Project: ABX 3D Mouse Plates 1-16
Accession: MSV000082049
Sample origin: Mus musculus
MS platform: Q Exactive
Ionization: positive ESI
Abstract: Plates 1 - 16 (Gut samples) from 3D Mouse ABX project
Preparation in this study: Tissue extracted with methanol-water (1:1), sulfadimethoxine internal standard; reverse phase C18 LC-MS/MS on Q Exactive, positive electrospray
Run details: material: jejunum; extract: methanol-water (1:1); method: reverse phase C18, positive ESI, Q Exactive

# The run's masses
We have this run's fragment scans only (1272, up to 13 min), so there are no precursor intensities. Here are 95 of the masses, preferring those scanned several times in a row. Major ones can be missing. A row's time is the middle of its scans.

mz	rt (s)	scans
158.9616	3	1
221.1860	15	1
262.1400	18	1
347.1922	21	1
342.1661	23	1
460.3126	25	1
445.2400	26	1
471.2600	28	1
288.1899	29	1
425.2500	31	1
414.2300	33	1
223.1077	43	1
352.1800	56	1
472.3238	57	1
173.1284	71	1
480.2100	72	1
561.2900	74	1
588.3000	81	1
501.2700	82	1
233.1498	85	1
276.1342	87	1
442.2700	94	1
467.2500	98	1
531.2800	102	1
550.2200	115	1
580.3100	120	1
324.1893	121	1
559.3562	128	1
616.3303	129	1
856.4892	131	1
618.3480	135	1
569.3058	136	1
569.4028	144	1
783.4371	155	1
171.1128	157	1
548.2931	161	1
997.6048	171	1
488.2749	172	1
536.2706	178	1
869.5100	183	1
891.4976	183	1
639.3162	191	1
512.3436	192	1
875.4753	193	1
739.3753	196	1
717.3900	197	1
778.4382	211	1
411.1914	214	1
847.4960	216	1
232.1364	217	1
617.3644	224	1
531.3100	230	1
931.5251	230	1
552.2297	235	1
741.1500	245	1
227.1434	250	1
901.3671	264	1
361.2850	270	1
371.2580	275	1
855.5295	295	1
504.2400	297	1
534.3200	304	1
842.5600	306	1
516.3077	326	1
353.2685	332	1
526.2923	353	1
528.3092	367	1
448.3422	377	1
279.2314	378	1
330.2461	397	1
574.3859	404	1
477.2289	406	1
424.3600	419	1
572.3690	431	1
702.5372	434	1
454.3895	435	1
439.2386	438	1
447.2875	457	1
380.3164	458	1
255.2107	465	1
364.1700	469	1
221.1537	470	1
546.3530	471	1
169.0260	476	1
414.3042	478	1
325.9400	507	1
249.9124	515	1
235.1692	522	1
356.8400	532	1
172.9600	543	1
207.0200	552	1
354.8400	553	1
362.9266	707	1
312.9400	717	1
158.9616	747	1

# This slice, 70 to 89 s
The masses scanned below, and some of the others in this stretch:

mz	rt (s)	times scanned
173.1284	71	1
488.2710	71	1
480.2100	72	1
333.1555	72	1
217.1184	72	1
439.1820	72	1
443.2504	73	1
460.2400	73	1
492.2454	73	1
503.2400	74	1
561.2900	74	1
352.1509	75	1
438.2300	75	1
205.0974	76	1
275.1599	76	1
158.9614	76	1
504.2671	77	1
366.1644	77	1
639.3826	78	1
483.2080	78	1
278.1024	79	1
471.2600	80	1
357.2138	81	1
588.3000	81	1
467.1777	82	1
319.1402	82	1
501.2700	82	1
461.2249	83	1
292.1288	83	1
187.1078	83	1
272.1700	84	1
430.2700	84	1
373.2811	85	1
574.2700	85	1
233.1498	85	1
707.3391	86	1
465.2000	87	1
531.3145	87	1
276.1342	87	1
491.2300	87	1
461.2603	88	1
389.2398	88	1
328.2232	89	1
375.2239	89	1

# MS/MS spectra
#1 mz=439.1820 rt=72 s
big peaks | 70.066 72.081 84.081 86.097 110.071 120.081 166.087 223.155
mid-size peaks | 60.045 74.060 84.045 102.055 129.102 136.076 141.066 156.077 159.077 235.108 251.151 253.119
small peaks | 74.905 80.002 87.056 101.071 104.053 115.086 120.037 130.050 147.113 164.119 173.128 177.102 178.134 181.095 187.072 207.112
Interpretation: By mass alone: 166.087 C9H12NO2+, 159.077 C6H11N2O3+, 156.077 C6H10N3O2+, 147.113 C6H15N2O2+, 141.066 C6H9N2O2+, 136.076 C8H10NO+, 130.050 C5H8NO3+, 120.081 C8H10N+, 110.071 C5H8N3+, 102.055 C4H8NO2+, 101.071 C4H9N2O+, 87.056 C3H7N2O+, 86.097 C5H12N+, 84.081 C5H10N+, 84.045 C4H6NO+, 74.060 C3H8NO+, 72.081 C4H10N+, 70.066 C4H8N+, 60.045 C2H6NO+. Commonly read as 136.076 (tyrosine immonium), 120.081 (phenylalanine immonium), 110.071 (histidine immonium), though other structures fit. Formula candidates: C19H27N4O8+ 0.30. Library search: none.

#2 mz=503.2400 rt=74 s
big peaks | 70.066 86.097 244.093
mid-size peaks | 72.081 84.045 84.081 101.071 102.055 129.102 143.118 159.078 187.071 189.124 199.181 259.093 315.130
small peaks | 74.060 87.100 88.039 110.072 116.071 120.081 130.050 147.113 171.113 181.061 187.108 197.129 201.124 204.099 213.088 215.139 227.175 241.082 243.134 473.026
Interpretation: By mass alone: 143.118 C7H15N2O+, 102.055 C4H8NO2+, 101.071 C4H9N2O+, 86.097 C5H12N+, 84.081 C5H10N+, 84.045 C4H6NO+, 72.081 C4H10N+, 70.066 C4H8N+. Commonly read as 86.097 (leucine or isoleucine immonium), 84.081 (lysine or pipecolate immonium), 84.045 (glutamate or glutamine fragment), though other structures fit. No confident formula. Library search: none.

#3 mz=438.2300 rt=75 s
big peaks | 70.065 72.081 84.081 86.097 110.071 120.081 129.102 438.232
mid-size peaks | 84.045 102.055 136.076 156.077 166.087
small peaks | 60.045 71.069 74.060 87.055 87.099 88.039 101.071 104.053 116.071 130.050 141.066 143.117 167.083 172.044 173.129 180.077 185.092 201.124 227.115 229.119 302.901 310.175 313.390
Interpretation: Ion C18H33N5NaO6+, likely [M+Na]+ of C18H33N5O6; structure open. (p = 0.75).
Peak assignments: 438.232: C18H33N5NaO6+ precursor | 229.119: C10H17N2O4+ | 185.092: C8H13N2O3+ | 180.077: C8H10N3O2+ | 173.129: C8H17N2O2+ | 166.087: C9H12NO2+ | 156.077: C6H10N3O2+ | 141.066: C6H9N2O2+ | 136.076: C8H10NO+ | 130.050: C5H8NO3+ | 120.081: C8H10N+ | 116.071: C5H10NO2+ | 110.071: C5H8N3+ | 102.055: C4H8NO2+ | 101.071: C4H9N2O+ | 88.039: C3H6NO2+ | 87.055: C3H7N2O+ | 86.097: C5H12N+ | 84.081: C5H10N+ | 84.045: C4H6NO+ | 74.060: C3H8NO+ | 72.081: C4H10N+ | 70.065: C4H8N+ | 60.045: C2H6NO+

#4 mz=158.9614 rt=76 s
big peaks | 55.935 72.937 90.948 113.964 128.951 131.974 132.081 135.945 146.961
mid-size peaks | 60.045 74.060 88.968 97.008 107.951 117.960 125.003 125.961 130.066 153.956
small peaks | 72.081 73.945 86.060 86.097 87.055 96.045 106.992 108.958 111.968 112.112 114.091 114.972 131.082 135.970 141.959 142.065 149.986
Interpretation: Reads as salt cluster ion. (p = 0.80)

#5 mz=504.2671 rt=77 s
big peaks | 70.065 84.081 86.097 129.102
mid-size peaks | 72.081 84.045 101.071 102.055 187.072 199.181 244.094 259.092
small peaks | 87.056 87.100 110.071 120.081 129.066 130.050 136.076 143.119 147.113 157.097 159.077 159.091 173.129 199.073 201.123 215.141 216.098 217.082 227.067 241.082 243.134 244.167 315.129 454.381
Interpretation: Ion formula probably C21H38N5O9+. Another ion of the same compound would help confirm this. (p = 0.58).
Peak assignments: 259.092: C10H15N2O6+ | 244.167: C11H22N3O3+ | 244.094: C9H14N3O5+ | 243.134: C11H19N2O4+ | 241.082: C10H13N2O5+ | 227.067: C9H11N2O5+ | 217.082: C8H13N2O5+ | 216.098: C8H14N3O4+ | 201.123: C9H17N2O3+ | 199.181: C11H23N2O+ | 187.072: C7H11N2O4+ | 173.129: C8H17N2O2+ | 159.091: C10H11N2+ | 159.077: C6H11N2O3+ | 147.113: C6H15N2O2+ | 143.119: C7H15N2O+ | 136.076: C8H10NO+ | 130.050: C5H8NO3+ | 129.066: C5H9N2O2+ | 120.081: C8H10N+ | 110.071: C5H8N3+ | 102.055: C4H8NO2+ | 101.071: C4H9N2O+ | 87.056: C3H7N2O+ | 86.097: C5H12N+ | 84.081: C5H10N+ | 84.045: C4H6NO+ | 72.081: C4H10N+ | 70.065: C4H8N+

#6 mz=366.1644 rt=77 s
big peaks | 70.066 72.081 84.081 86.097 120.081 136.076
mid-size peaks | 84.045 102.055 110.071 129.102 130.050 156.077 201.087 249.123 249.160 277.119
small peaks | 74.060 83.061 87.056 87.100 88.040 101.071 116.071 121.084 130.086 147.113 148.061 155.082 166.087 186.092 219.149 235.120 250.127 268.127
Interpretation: Ion C17H24N3O6+, likely [M+H]+ of C17H23N3O6; structure open. (p = 0.87).
Peak assignments: 277.119: C14H17N2O4+ (C3H7NO2 lost) | 249.160: C14H21N2O2+ | 249.123: C13H17N2O3+ | 201.087: C8H13N2O4+ | 186.092: C12H12NO+ | 166.087: C9H12NO2+ | 156.077: C6H10N3O2+ | 136.076: C8H10NO+ | 130.050: C5H8NO3+ | 120.081: C8H10N+ | 110.071: C5H8N3+ | 102.055: C4H8NO2+ | 86.097: C5H12N+ | 84.081: C5H10N+ | 84.045: C4H6NO+ | 74.060: C3H8NO+ | 72.081: C4H10N+ | 70.066: C4H8N+

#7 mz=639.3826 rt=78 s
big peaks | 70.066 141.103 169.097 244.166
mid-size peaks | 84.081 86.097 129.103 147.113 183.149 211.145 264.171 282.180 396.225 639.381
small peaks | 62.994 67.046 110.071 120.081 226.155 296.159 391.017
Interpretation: Tentatively CC(C)CC(NC(=O)C1CCCN1C(=O)C(C)N)C(=O)NC(CC(N)=O)C(=O)N1CCCC1C(=O)NC(CCCCN)C(=O)O or a related isomer (C29H50N8O8, [M+H]+). (p = 0.52). Likely class: Peptidomimetics.
Peak assignments: 639.381: C29H51N8O8+ precursor | 396.225: C18H30N5O5+ | 264.171: C14H22N3O2+ | 244.166: C11H22N3O3+ | 226.155: C11H20N3O2+ | 211.145: C11H19N2O2+ | 183.149: C10H19N2O+ | 169.097: C8H13N2O2+ | 147.113: C6H15N2O2+ | 141.103: C7H13N2O+ | 120.081: C8H10N+ | 110.071: C5H8N3+ | 86.097: C5H12N+ | 84.081: C5H10N+ | 70.066: C4H8N+
Possible structures for C29H50N8O8 [M+H]+ (probability): CC(C)CC(NC(=O)C1CCCN1C(=O)C(C)N)C(=O)NC(CC(N)=O)C(=O)N1CCCC1C(=O)NC(CCCCN)C(=O)O, p=28% | other, p=72%

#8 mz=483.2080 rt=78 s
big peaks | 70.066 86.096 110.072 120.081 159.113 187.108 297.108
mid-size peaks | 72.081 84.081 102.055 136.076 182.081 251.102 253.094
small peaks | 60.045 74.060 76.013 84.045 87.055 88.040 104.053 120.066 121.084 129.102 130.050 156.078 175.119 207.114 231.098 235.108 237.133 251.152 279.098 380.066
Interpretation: Ion C21H31N4O9+, likely [M+H]+ of C21H30N4O9; structure open. (p = 0.80).
Peak assignments: 297.108: C13H17N2O6+ | 279.098: C13H15N2O5+ | 253.094: C10H13N4O4+ | 251.102: C12H15N2O4+ | 237.133: C10H21O6+ | 235.108: C12H15N2O3+ | 231.098: C9H15N2O5+ | 187.108: C8H15N2O3+ | 182.081: C9H12NO3+ | 175.119: C6H15N4O2+ | 159.113: C7H15N2O2+ | 136.076: C8H10NO+ | 130.050: C5H8NO3+ | 120.081: C8H10N+ | 120.066: C4H10NO3+ | 110.072: C5H8N3+ | 102.055: C4H8NO2+ | 88.040: C3H6NO2+ | 87.055: C3H7N2O+ | 86.096: C5H12N+ | 84.081: C5H10N+ | 84.045: C4H6NO+ | 74.060: C3H8NO+ | 72.081: C4H10N+ | 70.066: C4H8N+ | 60.045: C2H6NO+

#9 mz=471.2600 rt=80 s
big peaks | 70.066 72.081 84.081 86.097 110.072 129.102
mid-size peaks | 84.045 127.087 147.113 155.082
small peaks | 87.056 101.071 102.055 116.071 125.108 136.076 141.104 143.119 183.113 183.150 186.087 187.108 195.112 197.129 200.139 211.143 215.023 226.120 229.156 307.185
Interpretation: By mass alone: 147.113 C6H15N2O2+, 127.087 C6H11N2O+, 116.071 C5H10NO2+, 102.055 C4H8NO2+, 101.071 C4H9N2O+, 87.056 C3H7N2O+, 86.097 C5H12N+, 84.081 C5H10N+, 84.045 C4H6NO+, 72.081 C4H10N+, 70.066 C4H8N+. Commonly read as 86.097 (leucine or isoleucine immonium), 84.081 (lysine or pipecolate immonium), 84.045 (glutamate or glutamine fragment), though other structures fit. Formula candidates: C25H35N4O5+ 0.13. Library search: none.

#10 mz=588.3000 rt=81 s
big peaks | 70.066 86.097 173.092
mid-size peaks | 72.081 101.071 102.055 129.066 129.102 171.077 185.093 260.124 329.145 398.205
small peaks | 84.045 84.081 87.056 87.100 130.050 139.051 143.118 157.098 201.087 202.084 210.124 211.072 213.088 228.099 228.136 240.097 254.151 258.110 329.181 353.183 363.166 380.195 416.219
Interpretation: By mass alone: 173.092 C7H13N2O3+, 171.077 C7H11N2O3+, 143.118 C7H15N2O+, 129.066 C5H9N2O2+, 102.055 C4H8NO2+, 101.071 C4H9N2O+, 86.097 C5H12N+, 84.045 C4H6NO+, 72.081 C4H10N+, 70.066 C4H8N+. Commonly read as 86.097 (leucine or isoleucine immonium), 70.066 (proline immonium), though other structures fit. No confident formula. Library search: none.

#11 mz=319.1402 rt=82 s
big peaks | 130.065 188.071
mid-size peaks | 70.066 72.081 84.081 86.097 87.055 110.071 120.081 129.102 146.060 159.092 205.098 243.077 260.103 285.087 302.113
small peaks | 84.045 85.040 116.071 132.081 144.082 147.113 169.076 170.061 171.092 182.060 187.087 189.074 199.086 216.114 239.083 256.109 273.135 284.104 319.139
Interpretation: Likely Asn-Trp, NC(=O)CC(N)C(=O)NC(Cc1c[nH]c2ccccc12)C(=O)O or a close isomer (C15H18N4O4, [M+H]+). (p = 0.74). Likely class: Carboxylic acids and derivatives.
Peak assignments: 319.139: C15H19N4O4+ precursor | 302.113: C15H16N3O4+ (NH3 lost) | 284.104: C15H14N3O3+ (H2O + NH3 lost) | 273.135: C14H17N4O2+ (CH2O2 lost) | 260.103: C13H14N3O3+ (C2H5NO lost) | 243.077: C13H11N2O3+ (C2H8N2O lost) | 205.098: C11H13N2O2+ | 188.071: C11H10NO2+ | 169.076: C11H9N2+ | 159.092: C10H11N2+ | 146.060: C9H8NO+ | 132.081: C9H10N+ | 130.065: C9H8N+ | 120.081: C8H10N+ | 110.071: C5H8N3+ | 87.055: C3H7N2O+ | 86.097: C5H12N+ | 84.081: C5H10N+ | 84.045: C4H6NO+ | 72.081: C4H10N+ | 70.066: C4H8N+

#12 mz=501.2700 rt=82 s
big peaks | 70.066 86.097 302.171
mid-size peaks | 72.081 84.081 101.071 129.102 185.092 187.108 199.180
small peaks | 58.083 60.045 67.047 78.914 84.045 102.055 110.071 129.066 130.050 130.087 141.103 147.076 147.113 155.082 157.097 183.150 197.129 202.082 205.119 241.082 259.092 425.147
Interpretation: By mass alone: 157.097 C7H13N2O2+, 155.082 C7H11N2O2+, 129.066 C5H9N2O2+, 102.055 C4H8NO2+, 101.071 C4H9N2O+, 86.097 C5H12N+, 84.081 C5H10N+, 84.045 C4H6NO+, 72.081 C4H10N+, 70.066 C4H8N+. Commonly read as 86.097 (leucine or isoleucine immonium), 84.081 (lysine or pipecolate immonium), 70.066 (proline immonium), though other structures fit. No confident formula. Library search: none.

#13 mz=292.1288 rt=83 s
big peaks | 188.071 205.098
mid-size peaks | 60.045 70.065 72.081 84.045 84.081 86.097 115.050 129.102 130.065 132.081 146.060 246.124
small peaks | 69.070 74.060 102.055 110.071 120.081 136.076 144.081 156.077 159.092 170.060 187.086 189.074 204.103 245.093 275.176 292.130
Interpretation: Likely NC(CO)C(=O)NC(Cc1c[nH]c2ccccc12)C(=O)O or a close isomer (C14H17N3O4, [M+H]+). (p = 0.73). Likely class: Carboxylic acids and derivatives.
Peak assignments: 292.130: C14H18N3O4+ precursor | 246.124: C13H16N3O2+ (CH2O2 lost) | 205.098: C11H13N2O2+ (C3H5NO2 lost) | 188.071: C11H10NO2+ | 159.092: C10H11N2+ | 156.077: C6H10N3O2+ | 146.060: C9H8NO+ | 144.081: C10H10N+ | 136.076: C8H10NO+ | 132.081: C9H10N+ | 130.065: C9H8N+ | 115.050: C4H7N2O2+ | 110.071: C5H8N3+ | 86.097: C5H12N+ | 84.081: C5H10N+ | 84.045: C4H6NO+ | 72.081: C4H10N+ | 70.065: C4H8N+ | 60.045: C2H6NO+

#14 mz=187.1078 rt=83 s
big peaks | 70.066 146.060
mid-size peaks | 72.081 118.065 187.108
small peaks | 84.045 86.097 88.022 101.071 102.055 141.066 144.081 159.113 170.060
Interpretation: Tentatively H-pro-ala-oh, CC(NC(=O)C1CCCN1)C(=O)O or a related isomer (C8H14N2O3, [M+H]+). (p = 0.62). Likely class: Carboxylic acids and derivatives.
Peak assignments: 187.108: C8H15N2O3+ precursor | 101.071: C4H9N2O+ (C4H6O2 lost) | 86.097: C5H12N+ | 84.045: C4H6NO+ | 72.081: C4H10N+ | 70.066: C4H8N+

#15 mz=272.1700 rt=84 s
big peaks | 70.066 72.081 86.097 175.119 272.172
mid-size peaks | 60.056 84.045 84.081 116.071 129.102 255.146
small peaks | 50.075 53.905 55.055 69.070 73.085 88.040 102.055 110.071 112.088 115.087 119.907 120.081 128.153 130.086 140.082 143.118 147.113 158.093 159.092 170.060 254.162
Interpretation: By mass alone: 158.093 C6H12N3O2+, 143.118 C7H15N2O+, 115.087 C5H11N2O+, 110.071 C5H8N3+, 86.097 C5H12N+, 84.081 C5H10N+, 84.045 C4H6NO+, 72.081 C4H10N+, 70.066 C4H8N+, 69.070 C5H9+, 55.055 C4H7+. Commonly read as 86.097 (leucine or isoleucine immonium), 84.081 (lysine or pipecolate immonium), 84.045 (glutamate or glutamine fragment), though other structures fit. No confident formula. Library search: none.

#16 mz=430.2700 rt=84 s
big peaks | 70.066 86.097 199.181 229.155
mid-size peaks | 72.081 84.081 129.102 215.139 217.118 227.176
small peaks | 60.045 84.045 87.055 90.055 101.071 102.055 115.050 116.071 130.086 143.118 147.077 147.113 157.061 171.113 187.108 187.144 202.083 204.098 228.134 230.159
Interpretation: Formula candidates: C24H36N3O4+ 0.58. The first would be C24H35N3O4 as [M+H]+. Assuming C24H36N3O4+: fragments: 229.155 C11H21N2O3+, 227.176 C12H23N2O2+, 217.118 C9H17N2O4+, 215.139 C10H19N2O3+, 204.098 C7H14N3O4+, 202.083 C7H12N3O4+, 199.181 C11H23N2O+, 187.144 C9H19N2O2+, 171.113 C8H15N2O2+, 147.077 C5H11N2O3+, 143.118 C7H15N2O+, 115.050 C4H7N2O2+, 90.055 C3H8NO2+, 86.097 C5H12N+, 84.081 C5H10N+, 84.045 C4H6NO+, 72.081 C4H10N+, 70.066 C4H8N+, 60.045 C2H6NO+. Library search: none.

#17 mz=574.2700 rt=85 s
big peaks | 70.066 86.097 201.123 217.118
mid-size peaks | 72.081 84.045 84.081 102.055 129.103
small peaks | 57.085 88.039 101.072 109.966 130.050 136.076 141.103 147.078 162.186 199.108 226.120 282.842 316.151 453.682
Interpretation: Ion C24H40N5O11+, likely [M+H]+ of C24H39N5O11; structure open. (p = 0.82). Likely class: Polypeptides.
Peak assignments: 316.151: C13H22N3O6+ | 217.118: C9H17N2O4+ | 201.123: C9H17N2O3+ | 199.108: C9H15N2O3+ | 141.103: C7H13N2O+ | 136.076: C8H10NO+ | 130.050: C5H8NO3+ | 102.055: C4H8NO2+ | 101.072: C4H9N2O+ | 88.039: C3H6NO2+ | 86.097: C5H12N+ | 84.081: C5H10N+ | 84.045: C4H6NO+ | 72.081: C4H10N+ | 70.066: C4H8N+

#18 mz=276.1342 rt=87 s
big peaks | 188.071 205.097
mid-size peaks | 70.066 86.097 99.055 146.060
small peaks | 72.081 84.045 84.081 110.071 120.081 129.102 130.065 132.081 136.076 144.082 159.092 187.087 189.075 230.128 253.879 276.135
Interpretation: Likely Alanyl-tryptophan, CC(N)C(=O)NC(Cc1c[nH]c2ccccc12)C(=O)O or a close isomer (C14H17N3O3, [M+H]+). (p = 0.72). Likely class: Carboxylic acids and derivatives.
Peak assignments: 276.135: C14H18N3O3+ precursor | 205.097: C11H13N2O2+ (C3H5NO lost) | 188.071: C11H10NO2+ (C3H8N2O lost) | 159.092: C10H11N2+ | 146.060: C9H8NO+ | 132.081: C9H10N+ | 130.065: C9H8N+ | 120.081: C8H10N+ | 99.055: C4H7N2O+ | 86.097: C5H12N+ | 84.081: C5H10N+ | 84.045: C4H6NO+ | 72.081: C4H10N+ | 70.066: C4H8N+

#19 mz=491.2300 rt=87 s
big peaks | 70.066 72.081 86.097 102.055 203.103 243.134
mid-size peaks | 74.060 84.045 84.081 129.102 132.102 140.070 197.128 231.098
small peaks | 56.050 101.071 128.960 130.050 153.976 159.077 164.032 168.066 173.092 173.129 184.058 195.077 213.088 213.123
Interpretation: By mass alone: 173.129 C8H17N2O2+, 173.092 C7H13N2O3+, 168.066 C8H10NO3+, 159.077 C6H11N2O3+, 132.102 C6H14NO2+, 130.050 C5H8NO3+, 102.055 C4H8NO2+, 101.071 C4H9N2O+, 86.097 C5H12N+, 84.081 C5H10N+, 84.045 C4H6NO+, 74.060 C3H8NO+, 72.081 C4H10N+, 70.066 C4H8N+, 56.050 C3H6N+. Commonly read as 86.097 (leucine or isoleucine immonium), 84.045 (glutamate or glutamine fragment), 70.066 (proline immonium), though other structures fit. No confident formula. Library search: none.

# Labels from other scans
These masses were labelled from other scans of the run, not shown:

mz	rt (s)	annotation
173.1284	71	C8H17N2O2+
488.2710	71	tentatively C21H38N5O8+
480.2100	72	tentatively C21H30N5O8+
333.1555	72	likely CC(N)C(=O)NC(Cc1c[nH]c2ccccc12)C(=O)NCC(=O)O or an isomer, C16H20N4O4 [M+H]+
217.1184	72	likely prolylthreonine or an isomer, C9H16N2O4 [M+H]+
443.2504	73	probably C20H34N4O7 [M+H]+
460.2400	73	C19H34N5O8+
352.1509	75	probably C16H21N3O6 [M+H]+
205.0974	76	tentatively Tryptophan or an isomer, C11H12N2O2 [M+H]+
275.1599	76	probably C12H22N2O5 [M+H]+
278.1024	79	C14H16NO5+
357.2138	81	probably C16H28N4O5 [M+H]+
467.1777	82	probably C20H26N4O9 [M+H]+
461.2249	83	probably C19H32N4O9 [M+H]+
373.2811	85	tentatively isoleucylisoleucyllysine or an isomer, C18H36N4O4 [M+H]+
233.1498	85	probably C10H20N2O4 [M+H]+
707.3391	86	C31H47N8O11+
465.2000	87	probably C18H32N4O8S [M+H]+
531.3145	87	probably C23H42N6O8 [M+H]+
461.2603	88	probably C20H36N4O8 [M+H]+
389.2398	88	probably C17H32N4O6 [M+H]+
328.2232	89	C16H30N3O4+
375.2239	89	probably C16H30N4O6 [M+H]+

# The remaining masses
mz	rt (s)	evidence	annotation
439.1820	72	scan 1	unassigned
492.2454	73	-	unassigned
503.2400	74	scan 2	unassigned
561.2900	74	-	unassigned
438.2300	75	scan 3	probably C18H33N5O6 [M+Na]+
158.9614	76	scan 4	probably a salt cluster ion
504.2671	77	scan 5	tentatively C21H38N5O9+
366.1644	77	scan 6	probably C17H23N3O6 [M+H]+
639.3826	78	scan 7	tentatively CC(C)CC(NC(=O)C1CCCN1C(=O)C(C)N)C(=O)NC(CC(N)=O)C(=O)N1CCCC1C(=O)NC(CCCCN)C(=O)O or an isomer, C29H50N8O8 [M+H]+
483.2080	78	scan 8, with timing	probably C21H30N4O9 [M+H]+, though it may just be [M+Na]+ of the molecule that gives 461.2249 (C19H32N4O9)
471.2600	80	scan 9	unassigned
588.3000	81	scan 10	unassigned
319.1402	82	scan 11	likely Asn-Trp or an isomer, C15H18N4O4 [M+H]+
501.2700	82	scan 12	unassigned
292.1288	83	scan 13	likely NC(CO)C(=O)NC(Cc1c[nH]c2ccccc12)C(=O)O or an isomer, C14H17N3O4 [M+H]+
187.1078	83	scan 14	tentatively H-pro-ala-oh or an isomer, C8H14N2O3 [M+H]+
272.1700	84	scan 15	unassigned
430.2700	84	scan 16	unassigned
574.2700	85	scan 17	probably C24H39N5O11 [M+H]+
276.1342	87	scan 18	likely Alanyl-tryptophan or an isomer, C14H17N3O3 [M+H]+
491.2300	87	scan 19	unassigned